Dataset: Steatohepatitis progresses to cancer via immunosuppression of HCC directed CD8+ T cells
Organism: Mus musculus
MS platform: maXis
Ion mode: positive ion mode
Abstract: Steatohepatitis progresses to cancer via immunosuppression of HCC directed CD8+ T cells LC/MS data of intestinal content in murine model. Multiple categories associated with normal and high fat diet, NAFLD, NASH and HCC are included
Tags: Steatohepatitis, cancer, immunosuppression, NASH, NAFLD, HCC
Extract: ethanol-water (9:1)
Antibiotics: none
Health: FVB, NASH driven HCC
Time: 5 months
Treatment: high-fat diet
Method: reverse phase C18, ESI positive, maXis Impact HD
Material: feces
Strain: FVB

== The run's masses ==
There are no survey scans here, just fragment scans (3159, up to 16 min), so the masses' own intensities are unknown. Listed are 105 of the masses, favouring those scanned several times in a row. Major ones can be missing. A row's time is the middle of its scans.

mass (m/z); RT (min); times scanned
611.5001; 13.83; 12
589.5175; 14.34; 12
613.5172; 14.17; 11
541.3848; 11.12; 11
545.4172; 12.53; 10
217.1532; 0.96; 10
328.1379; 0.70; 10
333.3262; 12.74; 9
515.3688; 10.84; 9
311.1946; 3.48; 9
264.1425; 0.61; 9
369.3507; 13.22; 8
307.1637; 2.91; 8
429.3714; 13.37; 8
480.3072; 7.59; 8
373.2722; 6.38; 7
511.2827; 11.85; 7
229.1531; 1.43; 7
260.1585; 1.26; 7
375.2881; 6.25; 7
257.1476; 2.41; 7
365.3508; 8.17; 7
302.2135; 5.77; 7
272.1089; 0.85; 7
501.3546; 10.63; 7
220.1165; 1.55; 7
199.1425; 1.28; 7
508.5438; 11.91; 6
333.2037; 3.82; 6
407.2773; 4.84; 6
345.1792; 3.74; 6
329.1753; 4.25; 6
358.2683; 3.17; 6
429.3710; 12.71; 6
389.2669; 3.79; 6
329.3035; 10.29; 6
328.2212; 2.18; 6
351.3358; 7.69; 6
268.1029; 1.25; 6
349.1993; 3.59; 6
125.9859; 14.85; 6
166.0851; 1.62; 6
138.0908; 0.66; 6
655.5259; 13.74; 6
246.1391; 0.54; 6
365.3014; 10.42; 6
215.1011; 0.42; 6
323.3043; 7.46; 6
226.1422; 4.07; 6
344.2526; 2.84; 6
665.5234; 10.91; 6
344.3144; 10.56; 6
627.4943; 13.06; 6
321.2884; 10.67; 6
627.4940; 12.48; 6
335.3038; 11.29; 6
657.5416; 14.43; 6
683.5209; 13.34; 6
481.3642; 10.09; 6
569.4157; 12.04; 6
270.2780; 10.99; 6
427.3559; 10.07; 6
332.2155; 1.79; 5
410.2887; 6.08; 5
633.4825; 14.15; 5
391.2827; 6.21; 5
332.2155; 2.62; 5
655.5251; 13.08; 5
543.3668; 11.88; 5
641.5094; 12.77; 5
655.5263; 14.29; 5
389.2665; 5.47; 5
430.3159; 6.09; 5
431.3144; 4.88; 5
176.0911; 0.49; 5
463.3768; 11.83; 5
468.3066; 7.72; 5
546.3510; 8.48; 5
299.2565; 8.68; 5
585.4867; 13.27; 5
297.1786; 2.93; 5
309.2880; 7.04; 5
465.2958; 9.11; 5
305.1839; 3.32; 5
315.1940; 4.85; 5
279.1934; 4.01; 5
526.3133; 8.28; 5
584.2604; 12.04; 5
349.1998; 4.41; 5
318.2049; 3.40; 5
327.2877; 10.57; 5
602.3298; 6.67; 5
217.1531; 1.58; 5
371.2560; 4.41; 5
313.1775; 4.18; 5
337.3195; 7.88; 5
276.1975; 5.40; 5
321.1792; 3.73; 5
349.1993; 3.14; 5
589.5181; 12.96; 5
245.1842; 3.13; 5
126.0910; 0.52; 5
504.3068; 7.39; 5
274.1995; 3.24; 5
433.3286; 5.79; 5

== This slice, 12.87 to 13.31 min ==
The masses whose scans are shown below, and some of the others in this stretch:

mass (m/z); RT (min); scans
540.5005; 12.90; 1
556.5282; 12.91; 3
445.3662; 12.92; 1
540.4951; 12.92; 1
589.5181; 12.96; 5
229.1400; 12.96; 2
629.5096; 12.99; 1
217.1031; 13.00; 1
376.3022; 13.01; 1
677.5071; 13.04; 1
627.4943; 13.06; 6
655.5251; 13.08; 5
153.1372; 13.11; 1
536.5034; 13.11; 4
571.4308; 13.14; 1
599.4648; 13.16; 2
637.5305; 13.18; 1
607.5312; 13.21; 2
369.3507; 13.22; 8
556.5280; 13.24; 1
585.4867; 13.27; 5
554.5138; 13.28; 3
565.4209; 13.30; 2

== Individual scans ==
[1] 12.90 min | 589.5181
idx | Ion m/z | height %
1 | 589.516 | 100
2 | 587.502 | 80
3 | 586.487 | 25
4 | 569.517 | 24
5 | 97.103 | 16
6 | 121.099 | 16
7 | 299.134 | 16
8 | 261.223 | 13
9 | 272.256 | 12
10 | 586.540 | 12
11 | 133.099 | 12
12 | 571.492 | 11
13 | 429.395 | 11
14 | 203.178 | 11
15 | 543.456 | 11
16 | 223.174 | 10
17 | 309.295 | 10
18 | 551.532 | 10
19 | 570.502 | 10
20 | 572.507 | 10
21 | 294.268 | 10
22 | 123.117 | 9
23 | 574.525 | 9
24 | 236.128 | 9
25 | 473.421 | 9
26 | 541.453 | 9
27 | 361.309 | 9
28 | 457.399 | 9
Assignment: Small ions: 123.117 C9H15+.

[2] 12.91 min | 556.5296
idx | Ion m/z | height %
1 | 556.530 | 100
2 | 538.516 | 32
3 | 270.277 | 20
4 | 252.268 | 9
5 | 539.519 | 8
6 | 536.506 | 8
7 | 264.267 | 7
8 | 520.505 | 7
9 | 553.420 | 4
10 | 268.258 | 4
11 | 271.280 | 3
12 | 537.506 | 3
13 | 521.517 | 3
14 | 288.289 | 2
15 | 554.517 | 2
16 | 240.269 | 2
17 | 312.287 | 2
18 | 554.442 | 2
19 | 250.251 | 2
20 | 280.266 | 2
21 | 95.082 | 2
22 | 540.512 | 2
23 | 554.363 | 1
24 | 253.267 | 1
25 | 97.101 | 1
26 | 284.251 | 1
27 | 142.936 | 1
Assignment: C34H70NO4+; most likely C34H69NO4 as [M+H]+. No structure assigned. Estimated probability 0.97. Class: Sphingolipids.
Fragment ions: 97.101 = C7H13+; 240.269 = C16H34N+; 250.251 = C17H32N+; 252.268 = C17H34N+; 264.267 = C18H34N+; 270.277 = C17H36NO+; 288.289 = C17H38NO2+; 312.287 = C19H38NO2+; 520.505 = C34H66NO2+ (loss of 2 H2O); 538.516 = C34H68NO3+ (loss of H2O); 556.530 = C34H70NO4+ precursor

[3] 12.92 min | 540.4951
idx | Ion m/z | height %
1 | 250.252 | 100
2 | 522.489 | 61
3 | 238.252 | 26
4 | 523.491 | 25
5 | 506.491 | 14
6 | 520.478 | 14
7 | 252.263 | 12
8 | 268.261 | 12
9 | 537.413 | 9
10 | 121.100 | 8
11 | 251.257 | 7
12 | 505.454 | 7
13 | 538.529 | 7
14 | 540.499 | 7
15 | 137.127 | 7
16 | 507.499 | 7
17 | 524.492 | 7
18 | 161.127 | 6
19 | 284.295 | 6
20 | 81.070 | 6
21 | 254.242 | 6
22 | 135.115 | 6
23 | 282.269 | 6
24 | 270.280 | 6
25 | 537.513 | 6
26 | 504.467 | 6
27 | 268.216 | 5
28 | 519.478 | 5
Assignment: Composition C33H66NO4+; not identified further. Estimated probability 1.00.
Fragment ions: 81.070 = C6H9+; 121.100 = C9H13+; 238.252 = C16H32N+; 250.252 = C17H32N+; 268.261 = C17H34NO+; 270.280 = C17H36NO+; 284.295 = C18H38NO+; 522.489 = C33H64NO3+ (loss of H2O); 540.499 = C33H66NO4+ precursor

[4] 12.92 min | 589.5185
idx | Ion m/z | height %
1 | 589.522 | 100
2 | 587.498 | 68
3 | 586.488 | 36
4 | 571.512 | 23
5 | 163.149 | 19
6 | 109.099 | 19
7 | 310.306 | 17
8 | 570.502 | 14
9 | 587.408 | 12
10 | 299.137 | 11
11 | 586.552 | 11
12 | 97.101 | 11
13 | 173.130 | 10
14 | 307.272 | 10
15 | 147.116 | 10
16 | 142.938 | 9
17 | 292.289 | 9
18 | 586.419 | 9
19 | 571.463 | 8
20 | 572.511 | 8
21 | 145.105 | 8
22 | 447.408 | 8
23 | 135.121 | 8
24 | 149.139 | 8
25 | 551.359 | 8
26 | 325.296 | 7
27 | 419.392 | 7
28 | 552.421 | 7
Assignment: Mass differences fit H2O to 571.512. Small ions: 163.149 C12H19+, 149.139 C5H17N4O+, 147.116 C11H15+, 97.101 C7H13+.

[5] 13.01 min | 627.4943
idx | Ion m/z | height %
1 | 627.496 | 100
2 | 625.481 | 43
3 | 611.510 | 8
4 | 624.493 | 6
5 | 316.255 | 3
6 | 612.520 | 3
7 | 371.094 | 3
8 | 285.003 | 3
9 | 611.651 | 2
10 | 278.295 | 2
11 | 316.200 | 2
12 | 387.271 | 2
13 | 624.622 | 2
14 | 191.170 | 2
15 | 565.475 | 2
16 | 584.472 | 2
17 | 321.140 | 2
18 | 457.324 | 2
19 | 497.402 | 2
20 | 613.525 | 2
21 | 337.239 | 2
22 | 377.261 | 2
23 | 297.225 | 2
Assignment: Best ion formula, uncertain: C40H67O5+. A better scan would help confirm this.

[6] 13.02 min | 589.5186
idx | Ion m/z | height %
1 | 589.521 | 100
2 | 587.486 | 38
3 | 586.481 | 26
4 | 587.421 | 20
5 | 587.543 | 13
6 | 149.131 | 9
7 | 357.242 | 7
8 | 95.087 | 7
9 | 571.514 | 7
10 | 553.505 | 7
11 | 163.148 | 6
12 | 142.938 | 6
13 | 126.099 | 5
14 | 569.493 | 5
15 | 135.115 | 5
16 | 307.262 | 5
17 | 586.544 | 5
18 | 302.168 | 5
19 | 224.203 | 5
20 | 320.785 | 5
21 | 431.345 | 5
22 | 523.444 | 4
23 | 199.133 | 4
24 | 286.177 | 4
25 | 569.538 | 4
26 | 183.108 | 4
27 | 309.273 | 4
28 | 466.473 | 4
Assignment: Best ion formula, uncertain: C38H69O4+. A better scan would help confirm this.

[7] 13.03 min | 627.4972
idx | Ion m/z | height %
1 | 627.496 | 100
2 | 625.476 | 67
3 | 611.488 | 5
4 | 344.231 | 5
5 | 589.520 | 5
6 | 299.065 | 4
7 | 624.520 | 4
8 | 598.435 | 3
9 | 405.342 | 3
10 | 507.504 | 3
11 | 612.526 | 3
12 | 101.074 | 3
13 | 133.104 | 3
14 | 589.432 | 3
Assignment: Best ion formula, uncertain: C40H67O5+. A better scan would help confirm this.

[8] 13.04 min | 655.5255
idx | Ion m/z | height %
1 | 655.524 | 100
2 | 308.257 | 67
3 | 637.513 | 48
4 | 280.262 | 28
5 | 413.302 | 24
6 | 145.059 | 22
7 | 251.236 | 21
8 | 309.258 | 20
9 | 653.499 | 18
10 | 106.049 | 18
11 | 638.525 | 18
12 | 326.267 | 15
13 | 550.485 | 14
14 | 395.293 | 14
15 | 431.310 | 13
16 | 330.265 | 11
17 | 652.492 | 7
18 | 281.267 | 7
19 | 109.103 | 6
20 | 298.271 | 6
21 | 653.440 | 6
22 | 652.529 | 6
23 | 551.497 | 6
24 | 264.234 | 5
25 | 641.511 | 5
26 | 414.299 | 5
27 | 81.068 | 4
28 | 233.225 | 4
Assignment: C37H71N2O7+; most likely C37H70N2O7 as [M+H]+. No structure assigned. Estimated probability 0.97. Class: Carboxylic acids and derivatives.
Fragment ions: 106.049 = C3H8NO3+; 145.059 = C5H9N2O3+; 233.225 = C17H29+; 251.236 = C17H31O+; 280.262 = C18H34NO+; 298.271 = C18H36NO2+; 308.257 = C19H34NO2+; 326.267 = C19H36NO3+; 413.302 = C22H41N2O5+; 431.310 = C22H43N2O6+; 550.485 = C34H64NO4+ (loss of C3H7NO3); 551.497 = C35H67O4+ (loss of C2H4N2O3); 637.513 = C37H69N2O6+ (loss of H2O); 641.511 = C36H69N2O7+ (loss of CH2); 655.524 = C37H71N2O7+ precursor

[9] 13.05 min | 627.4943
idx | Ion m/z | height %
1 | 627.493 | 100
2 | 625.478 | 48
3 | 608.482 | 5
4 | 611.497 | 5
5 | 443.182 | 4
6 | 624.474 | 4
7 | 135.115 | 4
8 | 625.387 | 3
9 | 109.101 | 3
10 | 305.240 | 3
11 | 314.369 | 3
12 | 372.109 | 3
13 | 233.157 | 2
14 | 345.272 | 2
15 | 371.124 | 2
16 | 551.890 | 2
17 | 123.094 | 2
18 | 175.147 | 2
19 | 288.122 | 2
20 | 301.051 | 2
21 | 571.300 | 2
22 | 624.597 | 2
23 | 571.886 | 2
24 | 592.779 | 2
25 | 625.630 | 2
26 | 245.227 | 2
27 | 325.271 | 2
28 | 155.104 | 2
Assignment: Best ion formula, uncertain: C40H67O5+. A better scan would help confirm this.

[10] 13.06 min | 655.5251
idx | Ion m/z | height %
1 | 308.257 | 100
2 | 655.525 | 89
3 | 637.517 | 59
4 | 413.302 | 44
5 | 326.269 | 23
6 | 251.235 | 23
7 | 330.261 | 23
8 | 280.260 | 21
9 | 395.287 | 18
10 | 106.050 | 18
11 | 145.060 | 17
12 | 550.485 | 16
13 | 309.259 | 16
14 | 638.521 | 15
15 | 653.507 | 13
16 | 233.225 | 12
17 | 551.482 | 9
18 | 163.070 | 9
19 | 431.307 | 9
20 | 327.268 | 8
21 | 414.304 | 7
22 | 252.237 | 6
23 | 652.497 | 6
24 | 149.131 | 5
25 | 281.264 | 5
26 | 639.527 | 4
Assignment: C37H71N2O7+; most likely C37H70N2O7 as [M+H]+. No structure assigned. Estimated probability 0.99.
Fragment ions: 106.050 = C3H8NO3+; 145.060 = C5H9N2O3+; 149.131 = C11H17+; 163.070 = C5H11N2O4+; 233.225 = C17H29+; 251.235 = C17H31O+; 280.260 = C18H34NO+; 308.257 = C19H34NO2+; 326.269 = C19H36NO3+; 327.268 = C23H35O+; 330.261 = C18H36NO4+; 395.287 = C22H39N2O4+; 413.302 = C22H41N2O5+; 431.307 = C22H43N2O6+; 550.485 = C34H64NO4+ (loss of C3H7NO3); 637.517 = C37H69N2O6+ (loss of H2O); 655.525 = C37H71N2O7+ precursor

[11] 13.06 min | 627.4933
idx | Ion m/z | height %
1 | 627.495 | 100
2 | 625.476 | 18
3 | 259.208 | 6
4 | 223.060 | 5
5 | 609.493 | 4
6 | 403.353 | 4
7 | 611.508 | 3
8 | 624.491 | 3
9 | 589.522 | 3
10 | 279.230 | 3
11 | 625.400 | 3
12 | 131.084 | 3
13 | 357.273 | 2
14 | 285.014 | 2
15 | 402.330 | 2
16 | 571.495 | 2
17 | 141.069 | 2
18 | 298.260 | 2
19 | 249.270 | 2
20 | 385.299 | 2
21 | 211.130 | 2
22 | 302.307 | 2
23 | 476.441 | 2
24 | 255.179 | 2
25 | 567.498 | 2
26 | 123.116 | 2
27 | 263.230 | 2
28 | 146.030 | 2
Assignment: Best ion formula, uncertain: C40H67O5+. A better scan would help confirm this.

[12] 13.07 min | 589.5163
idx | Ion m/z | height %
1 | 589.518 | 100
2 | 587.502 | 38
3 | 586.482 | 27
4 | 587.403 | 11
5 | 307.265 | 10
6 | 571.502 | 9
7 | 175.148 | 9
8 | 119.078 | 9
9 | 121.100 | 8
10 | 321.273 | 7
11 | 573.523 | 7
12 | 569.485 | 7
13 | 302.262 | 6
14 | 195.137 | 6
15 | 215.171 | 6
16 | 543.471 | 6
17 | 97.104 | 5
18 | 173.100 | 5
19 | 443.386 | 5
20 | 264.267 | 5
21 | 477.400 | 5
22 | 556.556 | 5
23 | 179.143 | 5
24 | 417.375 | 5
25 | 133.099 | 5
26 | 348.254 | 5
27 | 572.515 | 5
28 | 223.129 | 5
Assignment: Best ion formula, uncertain: C38H69O4+.

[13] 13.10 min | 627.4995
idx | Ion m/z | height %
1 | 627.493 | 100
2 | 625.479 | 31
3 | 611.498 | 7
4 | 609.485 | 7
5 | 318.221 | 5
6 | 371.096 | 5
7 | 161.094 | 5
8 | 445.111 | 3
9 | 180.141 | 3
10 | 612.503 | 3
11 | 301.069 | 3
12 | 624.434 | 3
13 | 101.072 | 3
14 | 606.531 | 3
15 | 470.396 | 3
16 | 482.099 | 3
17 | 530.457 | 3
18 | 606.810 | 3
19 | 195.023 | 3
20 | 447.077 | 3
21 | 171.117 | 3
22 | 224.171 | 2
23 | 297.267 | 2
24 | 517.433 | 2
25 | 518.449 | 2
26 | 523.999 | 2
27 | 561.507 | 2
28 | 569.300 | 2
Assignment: Best ion formula, uncertain: C40H67O5+. A better scan would help confirm this.

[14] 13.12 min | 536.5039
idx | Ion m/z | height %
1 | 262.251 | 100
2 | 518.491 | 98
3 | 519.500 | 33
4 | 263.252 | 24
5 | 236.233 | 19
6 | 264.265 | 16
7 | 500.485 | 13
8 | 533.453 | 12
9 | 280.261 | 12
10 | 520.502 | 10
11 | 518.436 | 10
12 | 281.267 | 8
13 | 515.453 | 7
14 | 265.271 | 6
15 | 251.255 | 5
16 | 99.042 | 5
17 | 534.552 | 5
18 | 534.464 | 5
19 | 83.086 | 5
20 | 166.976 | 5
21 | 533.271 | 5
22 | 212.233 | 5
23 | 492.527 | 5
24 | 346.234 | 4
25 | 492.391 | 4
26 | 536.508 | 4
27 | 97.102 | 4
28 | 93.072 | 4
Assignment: C34H66NO3+; most likely C34H65NO3 as [M+H]+. No structure assigned. A better scan would help confirm this. Estimated probability 0.91.
Fragment ions: 83.086 = C6H11+; 97.102 = C7H13+; 262.251 = C18H32N+; 280.261 = C18H34NO+; 518.491 = C34H64NO2+ (loss of H2O)

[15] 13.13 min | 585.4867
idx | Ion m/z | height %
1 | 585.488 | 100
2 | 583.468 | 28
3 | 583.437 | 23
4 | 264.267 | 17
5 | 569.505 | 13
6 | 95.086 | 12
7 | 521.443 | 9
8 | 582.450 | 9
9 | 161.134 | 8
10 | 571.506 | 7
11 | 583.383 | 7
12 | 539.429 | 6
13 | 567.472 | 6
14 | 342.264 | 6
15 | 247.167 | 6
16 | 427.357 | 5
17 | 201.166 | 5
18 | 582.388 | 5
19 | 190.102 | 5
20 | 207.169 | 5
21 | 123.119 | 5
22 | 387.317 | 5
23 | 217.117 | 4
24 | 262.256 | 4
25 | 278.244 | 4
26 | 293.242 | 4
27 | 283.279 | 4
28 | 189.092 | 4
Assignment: Composition C38H65O4+; not identified further. A better scan would help confirm this.

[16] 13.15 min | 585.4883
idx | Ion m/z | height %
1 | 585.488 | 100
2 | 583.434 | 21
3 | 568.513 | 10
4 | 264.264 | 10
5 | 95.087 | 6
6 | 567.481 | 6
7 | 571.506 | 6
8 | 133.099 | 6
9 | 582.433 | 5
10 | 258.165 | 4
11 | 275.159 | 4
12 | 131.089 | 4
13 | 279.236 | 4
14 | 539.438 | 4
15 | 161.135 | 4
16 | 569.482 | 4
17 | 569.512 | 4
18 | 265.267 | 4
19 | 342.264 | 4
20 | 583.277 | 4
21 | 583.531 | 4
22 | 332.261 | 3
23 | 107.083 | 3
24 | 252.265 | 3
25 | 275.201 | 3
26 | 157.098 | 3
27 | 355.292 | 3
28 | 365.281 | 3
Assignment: Composition C38H65O4+; not identified further. A better scan would help confirm this.

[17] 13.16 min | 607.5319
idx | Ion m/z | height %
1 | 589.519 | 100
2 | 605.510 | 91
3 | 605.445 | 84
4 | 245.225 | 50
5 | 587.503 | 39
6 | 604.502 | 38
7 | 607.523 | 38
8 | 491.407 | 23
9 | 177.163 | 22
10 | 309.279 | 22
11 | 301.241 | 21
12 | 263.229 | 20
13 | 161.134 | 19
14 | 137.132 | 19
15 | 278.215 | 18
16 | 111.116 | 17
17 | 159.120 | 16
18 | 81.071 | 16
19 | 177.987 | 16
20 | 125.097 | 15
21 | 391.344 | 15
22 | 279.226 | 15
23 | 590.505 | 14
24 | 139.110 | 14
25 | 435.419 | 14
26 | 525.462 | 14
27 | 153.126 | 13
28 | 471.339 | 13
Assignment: Best ion formula, uncertain: C38H71O5+. A better scan would help confirm this.

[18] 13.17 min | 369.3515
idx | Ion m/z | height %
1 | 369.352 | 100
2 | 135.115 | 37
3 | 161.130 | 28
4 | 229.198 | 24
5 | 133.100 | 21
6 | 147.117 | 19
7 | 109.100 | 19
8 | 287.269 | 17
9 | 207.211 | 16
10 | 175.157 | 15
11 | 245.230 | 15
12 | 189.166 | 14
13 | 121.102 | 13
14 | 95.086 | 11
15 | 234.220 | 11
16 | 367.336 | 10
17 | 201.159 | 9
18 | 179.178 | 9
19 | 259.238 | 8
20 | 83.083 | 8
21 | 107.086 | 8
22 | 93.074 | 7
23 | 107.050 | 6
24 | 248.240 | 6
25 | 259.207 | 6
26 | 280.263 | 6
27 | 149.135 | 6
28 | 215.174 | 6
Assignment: Best ion formula, uncertain: C27H45+.

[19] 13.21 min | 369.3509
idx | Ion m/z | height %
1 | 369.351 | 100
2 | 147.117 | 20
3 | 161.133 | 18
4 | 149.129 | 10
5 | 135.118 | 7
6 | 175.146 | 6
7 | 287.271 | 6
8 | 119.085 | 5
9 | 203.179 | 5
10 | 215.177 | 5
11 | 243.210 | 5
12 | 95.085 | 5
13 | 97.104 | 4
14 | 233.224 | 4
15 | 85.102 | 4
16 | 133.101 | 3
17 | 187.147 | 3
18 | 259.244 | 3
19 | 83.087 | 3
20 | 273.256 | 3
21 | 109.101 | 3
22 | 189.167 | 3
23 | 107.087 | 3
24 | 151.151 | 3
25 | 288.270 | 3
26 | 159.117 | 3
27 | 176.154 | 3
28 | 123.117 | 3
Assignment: C27H45+; most likely C27H48O2 as [M+H-2H2O]+. No structure assigned. Estimated probability 0.81. Class: Steroids and steroid derivatives.
Fragment ions: 85.102 = C6H13+; 95.085 = C7H11+; 109.101 = C8H13+; 119.085 = C9H11+; 123.117 = C9H15+; 133.101 = C10H13+; 147.117 = C11H15+; 159.117 = C12H15+; 161.133 = C12H17+; 175.146 = C13H19+ (loss of C14H26); 187.147 = C14H19+ (loss of C13H26); 203.179 = C15H23+ (loss of C12H22); 215.177 = C16H23+ (loss of C11H22); 233.224 = C17H29+ (loss of C10H16); 243.210 = C18H27+ (loss of C9H18); 273.256 = C20H33+ (loss of C7H12); 287.271 = C21H35+ (loss of C6H10); 369.351 = C27H45+ precursor
Chance of each structure for C27H48O2 [M+H-2H2O]+: 5-beta-cholestan-3-beta,6-beta-diol, CC(C)CCCC(C)C1CCC2C3CC(O)C4CC(O)CCC4(C)C3CCC12C 0.13; CC(C)CCCC(C)C1CCC2C3CCC4CC(O)CC(O)C4(C)C3CCC12C 0.06; 5beta-cholestane-3alpha,7alpha-diol, CC(C)CCCC(C)C1CCC2C3C(O)CC4CC(O)CCC4(C)C3CCC12C 0.05; 5alpha-Hydroxycholesterol, CC(C)CCCC(C)C1CCC2C3CCC4(O)CC(O)CCC4(C)C3CCC12C 0.05; none of these 0.71

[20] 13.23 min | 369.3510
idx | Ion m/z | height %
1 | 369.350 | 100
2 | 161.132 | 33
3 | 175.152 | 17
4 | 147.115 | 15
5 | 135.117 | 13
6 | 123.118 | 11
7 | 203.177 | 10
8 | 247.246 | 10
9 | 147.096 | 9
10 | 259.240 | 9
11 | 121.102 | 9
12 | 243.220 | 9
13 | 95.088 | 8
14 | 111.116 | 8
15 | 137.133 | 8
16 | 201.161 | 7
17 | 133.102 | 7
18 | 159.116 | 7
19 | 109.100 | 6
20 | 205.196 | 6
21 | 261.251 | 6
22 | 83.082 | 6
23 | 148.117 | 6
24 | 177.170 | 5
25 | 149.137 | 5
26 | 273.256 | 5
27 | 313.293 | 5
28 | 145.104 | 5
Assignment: Tentatively Cholesterol, CC(C)CCCC(C)C1CCC2C3CC=C4CC(O)CCC4(C)C3CCC12C or a related isomer (C27H46O, [M+H-H2O]+).

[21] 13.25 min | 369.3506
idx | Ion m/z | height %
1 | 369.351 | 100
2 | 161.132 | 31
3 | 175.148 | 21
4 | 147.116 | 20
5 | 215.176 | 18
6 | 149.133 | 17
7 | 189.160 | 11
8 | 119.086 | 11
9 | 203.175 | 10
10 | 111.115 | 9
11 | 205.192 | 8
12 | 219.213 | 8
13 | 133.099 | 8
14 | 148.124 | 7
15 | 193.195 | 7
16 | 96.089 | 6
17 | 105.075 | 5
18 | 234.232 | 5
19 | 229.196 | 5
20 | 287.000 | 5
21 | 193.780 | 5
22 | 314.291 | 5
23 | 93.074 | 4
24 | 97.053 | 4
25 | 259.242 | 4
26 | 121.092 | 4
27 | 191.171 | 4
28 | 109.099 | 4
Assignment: Composition C27H45+; not identified further.

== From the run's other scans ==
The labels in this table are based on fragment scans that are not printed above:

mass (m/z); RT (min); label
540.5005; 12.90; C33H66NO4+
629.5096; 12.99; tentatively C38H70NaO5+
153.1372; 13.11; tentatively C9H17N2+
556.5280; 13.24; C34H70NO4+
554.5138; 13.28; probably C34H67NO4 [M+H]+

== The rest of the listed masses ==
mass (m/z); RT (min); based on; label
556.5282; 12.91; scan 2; probably C34H69NO4 [M+H]+
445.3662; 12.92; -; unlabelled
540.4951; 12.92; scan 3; C33H66NO4+
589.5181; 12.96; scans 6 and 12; tentatively C38H69O4+
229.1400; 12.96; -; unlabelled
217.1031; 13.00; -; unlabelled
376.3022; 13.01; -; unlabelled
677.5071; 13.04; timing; probably [M+Na]+ of the molecule that gives 655.5251 (C37H70N2O7)
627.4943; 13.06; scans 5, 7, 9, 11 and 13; tentatively C40H67O5+
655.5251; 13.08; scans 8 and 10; probably C37H70N2O7 [M+H]+
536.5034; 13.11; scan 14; probably C34H65NO3 [M+H]+
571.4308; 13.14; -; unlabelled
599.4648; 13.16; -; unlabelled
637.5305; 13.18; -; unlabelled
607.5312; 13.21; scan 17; tentatively C38H71O5+
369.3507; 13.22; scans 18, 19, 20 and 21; tentatively Cholesterol or an isomer, C27H46O [M+H-H2O]+
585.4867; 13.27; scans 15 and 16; probably C38H65O4+
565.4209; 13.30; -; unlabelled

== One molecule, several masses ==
- At 13.08 min, 2 masses probably come from one molecule, C37H70N2O7: 655.5251 [M+H]+ and 677.5071 [M+Na]+.